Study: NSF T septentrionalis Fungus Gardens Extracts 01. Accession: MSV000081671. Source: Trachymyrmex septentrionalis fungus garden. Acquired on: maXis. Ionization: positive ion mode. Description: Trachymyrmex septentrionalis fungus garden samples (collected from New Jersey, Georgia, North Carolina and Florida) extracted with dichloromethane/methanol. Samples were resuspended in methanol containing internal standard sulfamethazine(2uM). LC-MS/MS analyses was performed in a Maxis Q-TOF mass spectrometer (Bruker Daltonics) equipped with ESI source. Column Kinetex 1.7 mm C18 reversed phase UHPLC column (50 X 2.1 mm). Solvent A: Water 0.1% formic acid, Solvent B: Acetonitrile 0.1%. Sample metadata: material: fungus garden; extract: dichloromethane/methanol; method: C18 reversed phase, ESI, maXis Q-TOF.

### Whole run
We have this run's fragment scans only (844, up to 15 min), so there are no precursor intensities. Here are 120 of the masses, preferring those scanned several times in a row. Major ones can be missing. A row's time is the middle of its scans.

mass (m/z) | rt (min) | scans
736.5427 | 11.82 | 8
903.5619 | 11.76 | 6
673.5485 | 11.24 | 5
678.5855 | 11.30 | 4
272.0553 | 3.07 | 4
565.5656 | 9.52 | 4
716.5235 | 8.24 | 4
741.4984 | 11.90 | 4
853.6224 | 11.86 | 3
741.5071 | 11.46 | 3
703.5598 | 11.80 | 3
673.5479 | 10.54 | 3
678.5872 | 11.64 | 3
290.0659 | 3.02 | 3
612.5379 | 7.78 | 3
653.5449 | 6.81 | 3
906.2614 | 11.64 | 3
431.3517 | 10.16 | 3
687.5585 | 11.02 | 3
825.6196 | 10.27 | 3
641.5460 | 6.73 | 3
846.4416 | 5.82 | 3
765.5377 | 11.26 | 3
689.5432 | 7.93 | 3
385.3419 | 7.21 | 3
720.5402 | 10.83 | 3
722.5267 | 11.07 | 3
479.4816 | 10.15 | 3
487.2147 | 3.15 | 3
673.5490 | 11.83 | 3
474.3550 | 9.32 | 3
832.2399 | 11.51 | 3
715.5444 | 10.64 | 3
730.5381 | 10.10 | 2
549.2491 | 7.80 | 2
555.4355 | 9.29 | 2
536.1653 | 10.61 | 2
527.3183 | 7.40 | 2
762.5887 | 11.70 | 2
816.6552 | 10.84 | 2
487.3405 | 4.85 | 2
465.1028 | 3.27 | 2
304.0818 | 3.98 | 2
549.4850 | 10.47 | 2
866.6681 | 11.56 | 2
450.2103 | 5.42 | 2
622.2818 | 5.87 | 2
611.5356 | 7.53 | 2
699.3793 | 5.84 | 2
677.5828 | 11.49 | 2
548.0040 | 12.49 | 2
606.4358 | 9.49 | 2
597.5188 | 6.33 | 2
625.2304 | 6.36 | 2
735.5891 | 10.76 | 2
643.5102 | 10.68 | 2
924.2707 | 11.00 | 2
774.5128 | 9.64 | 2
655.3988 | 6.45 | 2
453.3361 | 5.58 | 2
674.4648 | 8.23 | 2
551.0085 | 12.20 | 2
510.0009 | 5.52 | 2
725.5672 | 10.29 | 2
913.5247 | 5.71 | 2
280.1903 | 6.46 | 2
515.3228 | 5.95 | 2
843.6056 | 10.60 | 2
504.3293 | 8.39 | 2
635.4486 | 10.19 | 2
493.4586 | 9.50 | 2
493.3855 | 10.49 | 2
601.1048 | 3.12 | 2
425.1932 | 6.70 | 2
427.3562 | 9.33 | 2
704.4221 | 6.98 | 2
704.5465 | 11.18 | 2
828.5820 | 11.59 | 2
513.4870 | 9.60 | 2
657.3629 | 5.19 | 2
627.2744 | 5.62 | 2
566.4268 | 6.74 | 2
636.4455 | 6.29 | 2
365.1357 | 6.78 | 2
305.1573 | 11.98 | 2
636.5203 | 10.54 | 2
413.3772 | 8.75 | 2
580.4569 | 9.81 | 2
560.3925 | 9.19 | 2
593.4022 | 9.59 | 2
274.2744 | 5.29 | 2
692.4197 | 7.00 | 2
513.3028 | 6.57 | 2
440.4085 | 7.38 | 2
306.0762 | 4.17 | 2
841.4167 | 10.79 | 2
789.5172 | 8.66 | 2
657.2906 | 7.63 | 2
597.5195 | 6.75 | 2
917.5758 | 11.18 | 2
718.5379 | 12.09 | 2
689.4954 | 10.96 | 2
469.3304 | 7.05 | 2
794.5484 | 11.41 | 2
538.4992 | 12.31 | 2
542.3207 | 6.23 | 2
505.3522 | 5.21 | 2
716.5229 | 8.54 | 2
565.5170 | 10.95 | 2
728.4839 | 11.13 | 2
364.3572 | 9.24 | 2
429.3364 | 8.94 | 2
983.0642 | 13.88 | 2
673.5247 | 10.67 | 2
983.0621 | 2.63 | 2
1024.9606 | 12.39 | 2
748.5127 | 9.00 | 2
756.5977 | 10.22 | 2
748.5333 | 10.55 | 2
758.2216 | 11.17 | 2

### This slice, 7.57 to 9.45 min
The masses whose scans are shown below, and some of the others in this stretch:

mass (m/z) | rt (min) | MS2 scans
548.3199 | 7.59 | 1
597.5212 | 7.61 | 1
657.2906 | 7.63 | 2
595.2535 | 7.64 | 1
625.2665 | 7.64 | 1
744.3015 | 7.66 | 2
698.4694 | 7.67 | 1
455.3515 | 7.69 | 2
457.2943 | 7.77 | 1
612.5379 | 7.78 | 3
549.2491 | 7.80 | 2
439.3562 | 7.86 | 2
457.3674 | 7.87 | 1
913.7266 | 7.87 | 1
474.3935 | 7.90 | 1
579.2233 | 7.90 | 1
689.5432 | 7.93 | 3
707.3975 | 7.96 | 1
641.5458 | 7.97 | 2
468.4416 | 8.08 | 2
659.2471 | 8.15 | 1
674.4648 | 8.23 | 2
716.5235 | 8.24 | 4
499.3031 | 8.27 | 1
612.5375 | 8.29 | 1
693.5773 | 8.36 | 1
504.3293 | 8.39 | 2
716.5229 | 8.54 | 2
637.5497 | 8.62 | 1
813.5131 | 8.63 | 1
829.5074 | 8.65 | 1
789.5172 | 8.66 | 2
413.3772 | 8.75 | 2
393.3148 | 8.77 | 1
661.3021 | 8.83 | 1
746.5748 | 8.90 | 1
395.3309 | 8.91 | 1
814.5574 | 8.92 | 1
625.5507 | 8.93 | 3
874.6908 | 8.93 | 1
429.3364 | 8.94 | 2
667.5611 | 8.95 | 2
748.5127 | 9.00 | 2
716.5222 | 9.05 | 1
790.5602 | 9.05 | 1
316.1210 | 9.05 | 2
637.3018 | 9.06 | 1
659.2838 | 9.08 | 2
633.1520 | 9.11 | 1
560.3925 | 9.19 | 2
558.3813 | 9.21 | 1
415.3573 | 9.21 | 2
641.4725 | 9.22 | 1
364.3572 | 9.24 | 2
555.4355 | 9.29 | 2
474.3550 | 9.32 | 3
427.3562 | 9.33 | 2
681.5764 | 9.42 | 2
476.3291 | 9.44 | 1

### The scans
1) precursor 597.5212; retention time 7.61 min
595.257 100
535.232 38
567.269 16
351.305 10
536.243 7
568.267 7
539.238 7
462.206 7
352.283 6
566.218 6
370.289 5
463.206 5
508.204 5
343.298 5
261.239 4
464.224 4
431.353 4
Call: Tentative composition C35H69N2O5+. The call may need more than this one scan. Much of the strong signal is not assigned to this ion.

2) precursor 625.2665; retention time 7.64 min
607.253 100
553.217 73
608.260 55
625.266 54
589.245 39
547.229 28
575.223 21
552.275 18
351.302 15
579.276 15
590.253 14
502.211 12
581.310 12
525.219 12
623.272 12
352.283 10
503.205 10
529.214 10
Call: Tentative composition C35H37N4O7+.
Assigned peaks:
625.266 C35H37N4O7+ (precursor)
608.260 C35H36N4O6+•
607.253 C35H35N4O6+
590.253 C35H34N4O5+•
589.245 C35H33N4O5+
552.275 C33H36N4O4+•
547.229 C30H33N3O7+•
502.211 C32H28N3O3+

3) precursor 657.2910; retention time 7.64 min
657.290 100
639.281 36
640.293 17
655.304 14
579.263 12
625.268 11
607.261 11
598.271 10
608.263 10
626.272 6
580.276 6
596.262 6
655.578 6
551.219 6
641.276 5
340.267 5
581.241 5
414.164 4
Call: Tentative composition C36H41N4O8+.

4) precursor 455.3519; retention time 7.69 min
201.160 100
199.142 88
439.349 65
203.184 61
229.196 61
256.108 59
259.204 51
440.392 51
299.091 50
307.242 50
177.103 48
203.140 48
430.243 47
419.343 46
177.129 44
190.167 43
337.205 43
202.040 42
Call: Tentative composition C30H47O3+. Much of the strong signal is not assigned to this ion.

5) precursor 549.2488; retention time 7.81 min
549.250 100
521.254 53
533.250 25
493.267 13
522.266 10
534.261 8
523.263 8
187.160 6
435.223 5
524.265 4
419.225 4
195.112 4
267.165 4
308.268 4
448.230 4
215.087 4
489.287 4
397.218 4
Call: Tentative composition C33H33N4O4+.

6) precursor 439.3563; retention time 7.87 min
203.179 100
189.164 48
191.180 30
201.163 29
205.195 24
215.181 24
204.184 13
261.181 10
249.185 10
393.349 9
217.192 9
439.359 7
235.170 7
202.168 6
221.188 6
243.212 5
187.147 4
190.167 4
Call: The ion is C30H47O2+. A better scan would help confirm this.
Assigned peaks:
439.359 C30H47O2+ (precursor)
249.185 C16H25O2+
205.195 C15H25+
203.179 C15H23+
201.163 C15H21+
189.164 C14H21+
187.147 C14H19+

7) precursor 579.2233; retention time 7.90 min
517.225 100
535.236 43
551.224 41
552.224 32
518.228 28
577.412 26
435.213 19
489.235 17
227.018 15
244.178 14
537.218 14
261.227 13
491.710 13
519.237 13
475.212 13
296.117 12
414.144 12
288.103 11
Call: Tentative composition C33H31N4O6+.

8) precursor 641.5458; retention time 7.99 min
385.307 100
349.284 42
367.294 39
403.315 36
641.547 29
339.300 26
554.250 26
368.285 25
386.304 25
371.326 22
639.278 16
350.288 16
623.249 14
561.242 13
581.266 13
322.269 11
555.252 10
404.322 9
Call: Ion C37H73N2O6+, likely [M+H]+ of C37H72N2O6; structure open.
Assigned peaks:
641.547 C37H73N2O6+ (precursor)
403.315 C21H43N2O5+
385.307 C21H41N2O4+
371.326 C21H43N2O3+
367.294 C21H39N2O3+
349.284 C21H37N2O2+
339.300 C20H39N2O2+

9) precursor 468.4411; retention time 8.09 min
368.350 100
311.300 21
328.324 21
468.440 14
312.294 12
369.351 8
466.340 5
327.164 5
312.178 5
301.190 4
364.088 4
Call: The ion is C29H58NO3+. A better scan would help confirm this.

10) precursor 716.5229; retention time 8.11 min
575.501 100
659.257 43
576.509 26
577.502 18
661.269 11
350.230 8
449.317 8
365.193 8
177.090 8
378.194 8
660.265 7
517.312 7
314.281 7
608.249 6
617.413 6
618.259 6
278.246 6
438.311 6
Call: Fragments are those of a phosphatidylethanolamine. Mass fits PE 34:2, C39H74NO8P, as [M+H]+. Only the total of carbons and double bonds is known.
Assigned peaks:
576.509 C33H71NO4P+
575.501 C37H67O4+
438.311 C25H45NO3P+
278.246 C18H32NO+

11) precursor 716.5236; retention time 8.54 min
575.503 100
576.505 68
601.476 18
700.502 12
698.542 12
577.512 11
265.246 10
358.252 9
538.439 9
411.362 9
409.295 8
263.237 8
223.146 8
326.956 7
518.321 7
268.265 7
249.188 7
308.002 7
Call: PE 34:2, C39H74NO8P, [M+H]+; phosphatidylethanolamine by its class-specific fragments. Sum composition; the individual chains are not resolved.
Assigned peaks:
700.502 C39H73O8P+•
601.476 C38H66O3P+
575.503 C37H67O4+
538.439 C32H61NO3P+
518.321 C26H49NO7P+
409.295 C24H41O5+
358.252 C26H32N+
263.237 C18H31O+
223.146 C10H24O3P+

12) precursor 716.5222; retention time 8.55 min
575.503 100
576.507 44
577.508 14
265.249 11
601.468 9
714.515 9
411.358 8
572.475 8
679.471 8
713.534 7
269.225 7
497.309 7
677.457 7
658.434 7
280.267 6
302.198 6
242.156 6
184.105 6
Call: Lipid: PE 34:2 (C39H74NO8P, [M+H]+). Sum composition; the individual chains are not resolved.
Assigned peaks:
575.503 C37H67O4+

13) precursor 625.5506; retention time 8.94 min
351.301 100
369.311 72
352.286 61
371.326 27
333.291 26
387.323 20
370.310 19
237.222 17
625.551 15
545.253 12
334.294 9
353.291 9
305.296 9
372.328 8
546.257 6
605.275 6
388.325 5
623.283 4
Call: [M+H]+ of C37H72N2O5; a weak lead is CCCCCCCCCCCCCCCC(=O)OC(CCCCCCCCCCCCC)CC(=O)NC(CCCN)C(=O)O or something close to it. Class: Carboxylic acids and derivatives.
Assigned peaks:
625.551 C37H73N2O5+ (precursor)
387.323 C21H43N2O4+
371.326 C21H43N2O3+
369.311 C21H41N2O3+
352.286 C21H38NO3+
351.301 C21H39N2O2+
333.291 C21H37N2O+
305.296 C20H37N2+
237.222 C16H29O+
Chance of each structure for C37H72N2O5 [M+H]+:
15% CCCCCCCCCCCCCCCC(=O)OC(CCCCCCCCCCCCC)CC(=O)NC(CCCN)C(=O)O
4% CCCCCCCCCCCCCCCC(=O)OC(CCCCCCCC)CCCCCCC(=O)NC(CCCN)C(=O)O
81% other

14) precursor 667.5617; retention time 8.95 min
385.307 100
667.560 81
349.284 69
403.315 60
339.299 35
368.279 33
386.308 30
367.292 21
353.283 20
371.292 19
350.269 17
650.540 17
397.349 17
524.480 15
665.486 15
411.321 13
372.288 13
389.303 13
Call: Ion C39H75N2O6+, likely [M+H]+ of C39H74N2O6; structure open. A better scan would help confirm this.
Assigned peaks:
667.560 C39H75N2O6+ (precursor)
411.321 C23H43N2O4+
403.315 C21H43N2O5+
385.307 C21H41N2O4+
371.292 C20H39N2O4+
368.279 C21H38NO4+
353.283 C25H37O+
350.269 C21H36NO3+
349.284 C21H37N2O2+
339.299 C20H39N2O2+

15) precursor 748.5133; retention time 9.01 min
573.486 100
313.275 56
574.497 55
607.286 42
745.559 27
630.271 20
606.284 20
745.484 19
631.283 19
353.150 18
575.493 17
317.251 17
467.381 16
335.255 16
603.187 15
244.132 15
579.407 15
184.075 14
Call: Tentative composition C39H75NO10P+. A better scan would help confirm this.

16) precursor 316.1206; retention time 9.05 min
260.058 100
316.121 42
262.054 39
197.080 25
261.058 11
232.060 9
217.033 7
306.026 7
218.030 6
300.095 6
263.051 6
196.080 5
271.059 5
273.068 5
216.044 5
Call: Likely Bumetrizole, Cc1cc(-n2nc3ccc(Cl)cc3n2)c(O)c(C(C)(C)C)c1 (C17H18ClN3O, [M+H]+). Class: Azoles. A better scan would help confirm this.
Assigned peaks:
316.121 C17H19ClN3O+ (precursor)
260.058 C13H11ClN3O+ (*c1cc(C)cc(-n2nc3ccc(Cl)cc3n2)c1O)
Chance of each structure for C17H18ClN3O [M+H]+:
81% Bumetrizole, Cc1cc(-n2nc3ccc(Cl)cc3n2)c(O)c(C(C)(C)C)c1
19% other

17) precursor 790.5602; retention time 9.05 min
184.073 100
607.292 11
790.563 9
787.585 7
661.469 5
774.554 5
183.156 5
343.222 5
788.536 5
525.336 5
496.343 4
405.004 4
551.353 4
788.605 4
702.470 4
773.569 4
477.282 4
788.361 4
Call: Tentative composition C42H81NO10P+. Class: Glycerophospholipids.
Assigned peaks:
790.563 C42H81NO10P+ (precursor)
702.470 C37H69NO9P+
477.282 C20H46O10P+
184.073 C5H15NO4P+

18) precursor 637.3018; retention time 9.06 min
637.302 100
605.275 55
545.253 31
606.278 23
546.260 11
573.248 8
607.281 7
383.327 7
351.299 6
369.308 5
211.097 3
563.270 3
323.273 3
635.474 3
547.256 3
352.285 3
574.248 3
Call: Ion C37H41N4O6+, likely [M+H]+ of C37H40N4O6; structure open. Class: Tetrapyrroles and derivatives.
Assigned peaks:
637.302 C37H41N4O6+ (precursor)
605.275 C36H37N4O5+
573.248 C35H33N4O4+
546.260 C31H36N3O6+
545.253 C34H33N4O3+
Chance of each structure for C37H40N4O6 [M+H]+:
33% C=Cc1c(C)c2cc3[nH]c(cc4nc(c(CC(=O)OC)c5nc(cc1[nH]2)C(C)=C5C(=O)OC)C(CCC(=O)OC)C4C)c(C)c3C=C
3% C=Cc1cc2cc3[nH]c(cc4nc(cc5nc(cc1[nH]2)C(C)=C5CCC(=O)OC)C(CCC(=O)OC)=C4C)c(C)c3CCC(=O)OC
64% other

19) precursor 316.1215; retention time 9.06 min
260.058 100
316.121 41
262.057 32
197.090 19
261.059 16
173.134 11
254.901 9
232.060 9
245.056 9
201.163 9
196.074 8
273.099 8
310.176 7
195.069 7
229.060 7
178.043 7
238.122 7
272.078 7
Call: Best structure, with high confidence: Bumetrizole, Cc1cc(-n2nc3ccc(Cl)cc3n2)c(O)c(C(C)(C)C)c1 (C17H18ClN3O, [M+H]+).
Assigned peaks:
316.121 C17H19ClN3O+ (precursor)
260.058 C13H11ClN3O+ (*c1cc(C)cc(-n2nc3ccc(Cl)cc3n2)c1O)
238.122 C16H16NO+
195.069 C10H12ClN2+
Chance of each structure for C17H18ClN3O [M+H]+:
100% Bumetrizole, Cc1cc(-n2nc3ccc(Cl)cc3n2)c(O)c(C(C)(C)C)c1
0% other

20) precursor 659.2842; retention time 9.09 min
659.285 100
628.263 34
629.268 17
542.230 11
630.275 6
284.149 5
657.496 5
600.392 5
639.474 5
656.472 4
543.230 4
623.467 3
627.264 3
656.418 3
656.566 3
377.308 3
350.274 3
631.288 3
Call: Appears at about the same time as scan 18, and together they fit one molecule, C37H40N4O6, as [M+H]+ there and [M+Na]+ here. That would make the ion C37H40N4NaO6+.
Assigned peaks:
659.285 C37H40N4NaO6+ (precursor)
631.288 C36H40N4NaO5+
628.263 C36H37N4NaO5+•
284.149 C14H22NO5+
Chance of each structure for C37H40N4O6 [M+Na]+:
12% C=CC1=C(C)C2=CC3=NC(=C(CC(=O)OC)C4=NC(=CC5=NC(=CC1=N2)C(C)=C5CC)C(C)=C4C(=O)OC)C(CCC(=O)OC)C3C
12% C=Cc1c2[nH]c(c1C)C=C1NC(=C3c4[nH]c(c(C)c4C(=O)C3C(=O)OC)C=c3[nH]c(c(C=O)c3CC)=C2)C(CCC(=O)OCC)C1C
76% other

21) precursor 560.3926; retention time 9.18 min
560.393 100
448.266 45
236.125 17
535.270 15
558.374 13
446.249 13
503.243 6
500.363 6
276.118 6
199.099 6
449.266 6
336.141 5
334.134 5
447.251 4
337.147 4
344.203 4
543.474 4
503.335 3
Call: Ion C31H55NNaO6+, likely [M+Na]+ of C31H55NO6; structure open. A better scan would help confirm this.
Assigned peaks:
560.393 C31H55NNaO6+ (precursor)
503.335 C28H48NaO6+
448.266 C23H39NNaO6+
446.249 C23H37NNaO6+
344.203 C15H31NNaO6+
336.141 C15H23NNaO6+
236.125 C11H19NNaO3+
199.099 C13H13NO+•

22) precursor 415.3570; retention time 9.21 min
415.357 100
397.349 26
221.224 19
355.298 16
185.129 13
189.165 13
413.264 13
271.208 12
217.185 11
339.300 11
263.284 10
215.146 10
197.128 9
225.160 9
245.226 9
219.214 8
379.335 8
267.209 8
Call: Tentative composition C28H47O2+.

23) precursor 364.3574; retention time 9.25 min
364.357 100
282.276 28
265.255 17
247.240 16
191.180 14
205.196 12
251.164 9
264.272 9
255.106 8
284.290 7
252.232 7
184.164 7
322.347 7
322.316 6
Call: Tentative composition C24H46NO+. A better scan would help confirm this.

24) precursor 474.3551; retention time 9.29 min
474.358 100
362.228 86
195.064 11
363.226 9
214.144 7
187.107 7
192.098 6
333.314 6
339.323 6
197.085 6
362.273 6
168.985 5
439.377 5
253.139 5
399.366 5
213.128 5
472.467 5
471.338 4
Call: Tentative composition C29H48NO4+. A better scan would help confirm this.

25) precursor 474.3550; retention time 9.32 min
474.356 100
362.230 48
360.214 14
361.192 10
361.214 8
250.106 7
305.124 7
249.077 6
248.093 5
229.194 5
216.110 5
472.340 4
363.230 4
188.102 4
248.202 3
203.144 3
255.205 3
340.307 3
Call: Tentative composition C29H48NO4+. A better scan would help confirm this.

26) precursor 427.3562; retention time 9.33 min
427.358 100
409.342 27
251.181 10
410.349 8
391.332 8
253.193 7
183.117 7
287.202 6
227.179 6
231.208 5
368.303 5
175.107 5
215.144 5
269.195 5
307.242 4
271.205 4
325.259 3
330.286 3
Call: Tentative composition C29H47O2+.

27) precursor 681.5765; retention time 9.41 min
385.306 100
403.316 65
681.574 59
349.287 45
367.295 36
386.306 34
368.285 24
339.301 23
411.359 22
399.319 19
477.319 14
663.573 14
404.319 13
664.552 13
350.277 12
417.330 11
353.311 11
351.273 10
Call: Ion C40H77N2O6+, likely [M+H]+ of C40H76N2O6; structure open. Class: Carboxylic acids and derivatives.
Assigned peaks:
681.574 C40H77N2O6+ (precursor)
664.552 C40H74NO6+
417.330 C22H45N2O5+
411.359 C24H47N2O3+
403.316 C21H43N2O5+
385.306 C21H41N2O4+
367.295 C21H39N2O3+
351.273 C18H39O6+
339.301 C20H39N2O2+

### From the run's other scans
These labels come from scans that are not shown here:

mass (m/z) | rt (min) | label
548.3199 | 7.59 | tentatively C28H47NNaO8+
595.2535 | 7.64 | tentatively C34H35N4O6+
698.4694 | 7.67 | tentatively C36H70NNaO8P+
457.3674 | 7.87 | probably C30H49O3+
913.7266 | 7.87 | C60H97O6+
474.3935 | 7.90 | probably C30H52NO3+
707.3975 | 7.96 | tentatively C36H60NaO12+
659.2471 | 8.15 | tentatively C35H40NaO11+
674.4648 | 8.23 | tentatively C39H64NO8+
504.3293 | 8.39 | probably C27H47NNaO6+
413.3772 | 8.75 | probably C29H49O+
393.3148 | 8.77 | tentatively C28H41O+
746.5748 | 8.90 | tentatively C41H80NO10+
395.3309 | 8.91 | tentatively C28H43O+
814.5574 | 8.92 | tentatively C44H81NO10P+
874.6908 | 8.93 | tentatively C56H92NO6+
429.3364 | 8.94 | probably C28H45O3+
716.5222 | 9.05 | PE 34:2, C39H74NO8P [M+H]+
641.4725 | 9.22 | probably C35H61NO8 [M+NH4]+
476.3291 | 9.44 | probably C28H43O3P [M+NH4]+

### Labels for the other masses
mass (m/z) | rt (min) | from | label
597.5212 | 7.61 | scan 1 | tentatively C35H69N2O5+ (the spectrum may be mixed)
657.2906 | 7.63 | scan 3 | tentatively C36H41N4O8+
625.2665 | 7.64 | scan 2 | tentatively C35H37N4O7+
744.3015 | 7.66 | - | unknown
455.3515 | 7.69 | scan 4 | tentatively C30H47O3+ (the spectrum may be mixed)
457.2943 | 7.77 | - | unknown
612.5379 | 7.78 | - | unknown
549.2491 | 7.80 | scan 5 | tentatively C33H33N4O4+
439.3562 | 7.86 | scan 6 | probably C30H47O2+
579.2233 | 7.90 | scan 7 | tentatively C33H31N4O6+
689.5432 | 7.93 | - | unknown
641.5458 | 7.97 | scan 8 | probably C37H72N2O6 [M+H]+
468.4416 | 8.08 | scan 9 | probably C29H58NO3+
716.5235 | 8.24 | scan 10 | PE 34:2, C39H74NO8P [M+H]+
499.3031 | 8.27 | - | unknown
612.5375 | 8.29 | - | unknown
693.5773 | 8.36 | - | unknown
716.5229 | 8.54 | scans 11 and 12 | PE 34:2, C39H74NO8P [M+H]+
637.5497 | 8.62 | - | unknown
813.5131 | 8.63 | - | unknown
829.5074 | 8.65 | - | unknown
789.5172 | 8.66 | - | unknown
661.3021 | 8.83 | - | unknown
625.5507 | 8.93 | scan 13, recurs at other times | tentatively CCCCCCCCCCCCCCCC(=O)OC(CCCCCCCCCCCCC)CC(=O)NC(CCCN)C(=O)O or an isomer, C37H72N2O5 [M+H]+ (perhaps background, or a peak's tail)
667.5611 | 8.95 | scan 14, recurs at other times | probably C39H74N2O6 [M+H]+ (perhaps background, or a peak's tail)
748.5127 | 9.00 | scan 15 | tentatively C39H75NO10P+
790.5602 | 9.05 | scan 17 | tentatively C42H81NO10P+
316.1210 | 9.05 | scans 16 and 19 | likely Bumetrizole, C17H18ClN3O [M+H]+, usually a lab contaminant
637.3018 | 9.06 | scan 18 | probably C37H40N4O6 [M+H]+
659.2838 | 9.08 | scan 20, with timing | probably [M+Na]+ of the molecule that gives 637.3018 (C37H40N4O6)
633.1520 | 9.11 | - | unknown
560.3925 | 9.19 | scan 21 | probably C31H55NO6 [M+Na]+
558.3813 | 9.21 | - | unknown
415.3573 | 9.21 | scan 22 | tentatively C28H47O2+
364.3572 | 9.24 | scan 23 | tentatively C24H46NO+
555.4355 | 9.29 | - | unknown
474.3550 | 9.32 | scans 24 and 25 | tentatively C29H48NO4+
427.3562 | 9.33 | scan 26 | tentatively C29H47O2+
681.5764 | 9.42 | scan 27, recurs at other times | probably C40H76N2O6 [M+H]+ (perhaps background, or a peak's tail)

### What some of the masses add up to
- At 9.06 min, 2 masses probably come from one molecule, C37H40N4O6: 637.3018 [M+H]+ and 659.2838 [M+Na]+.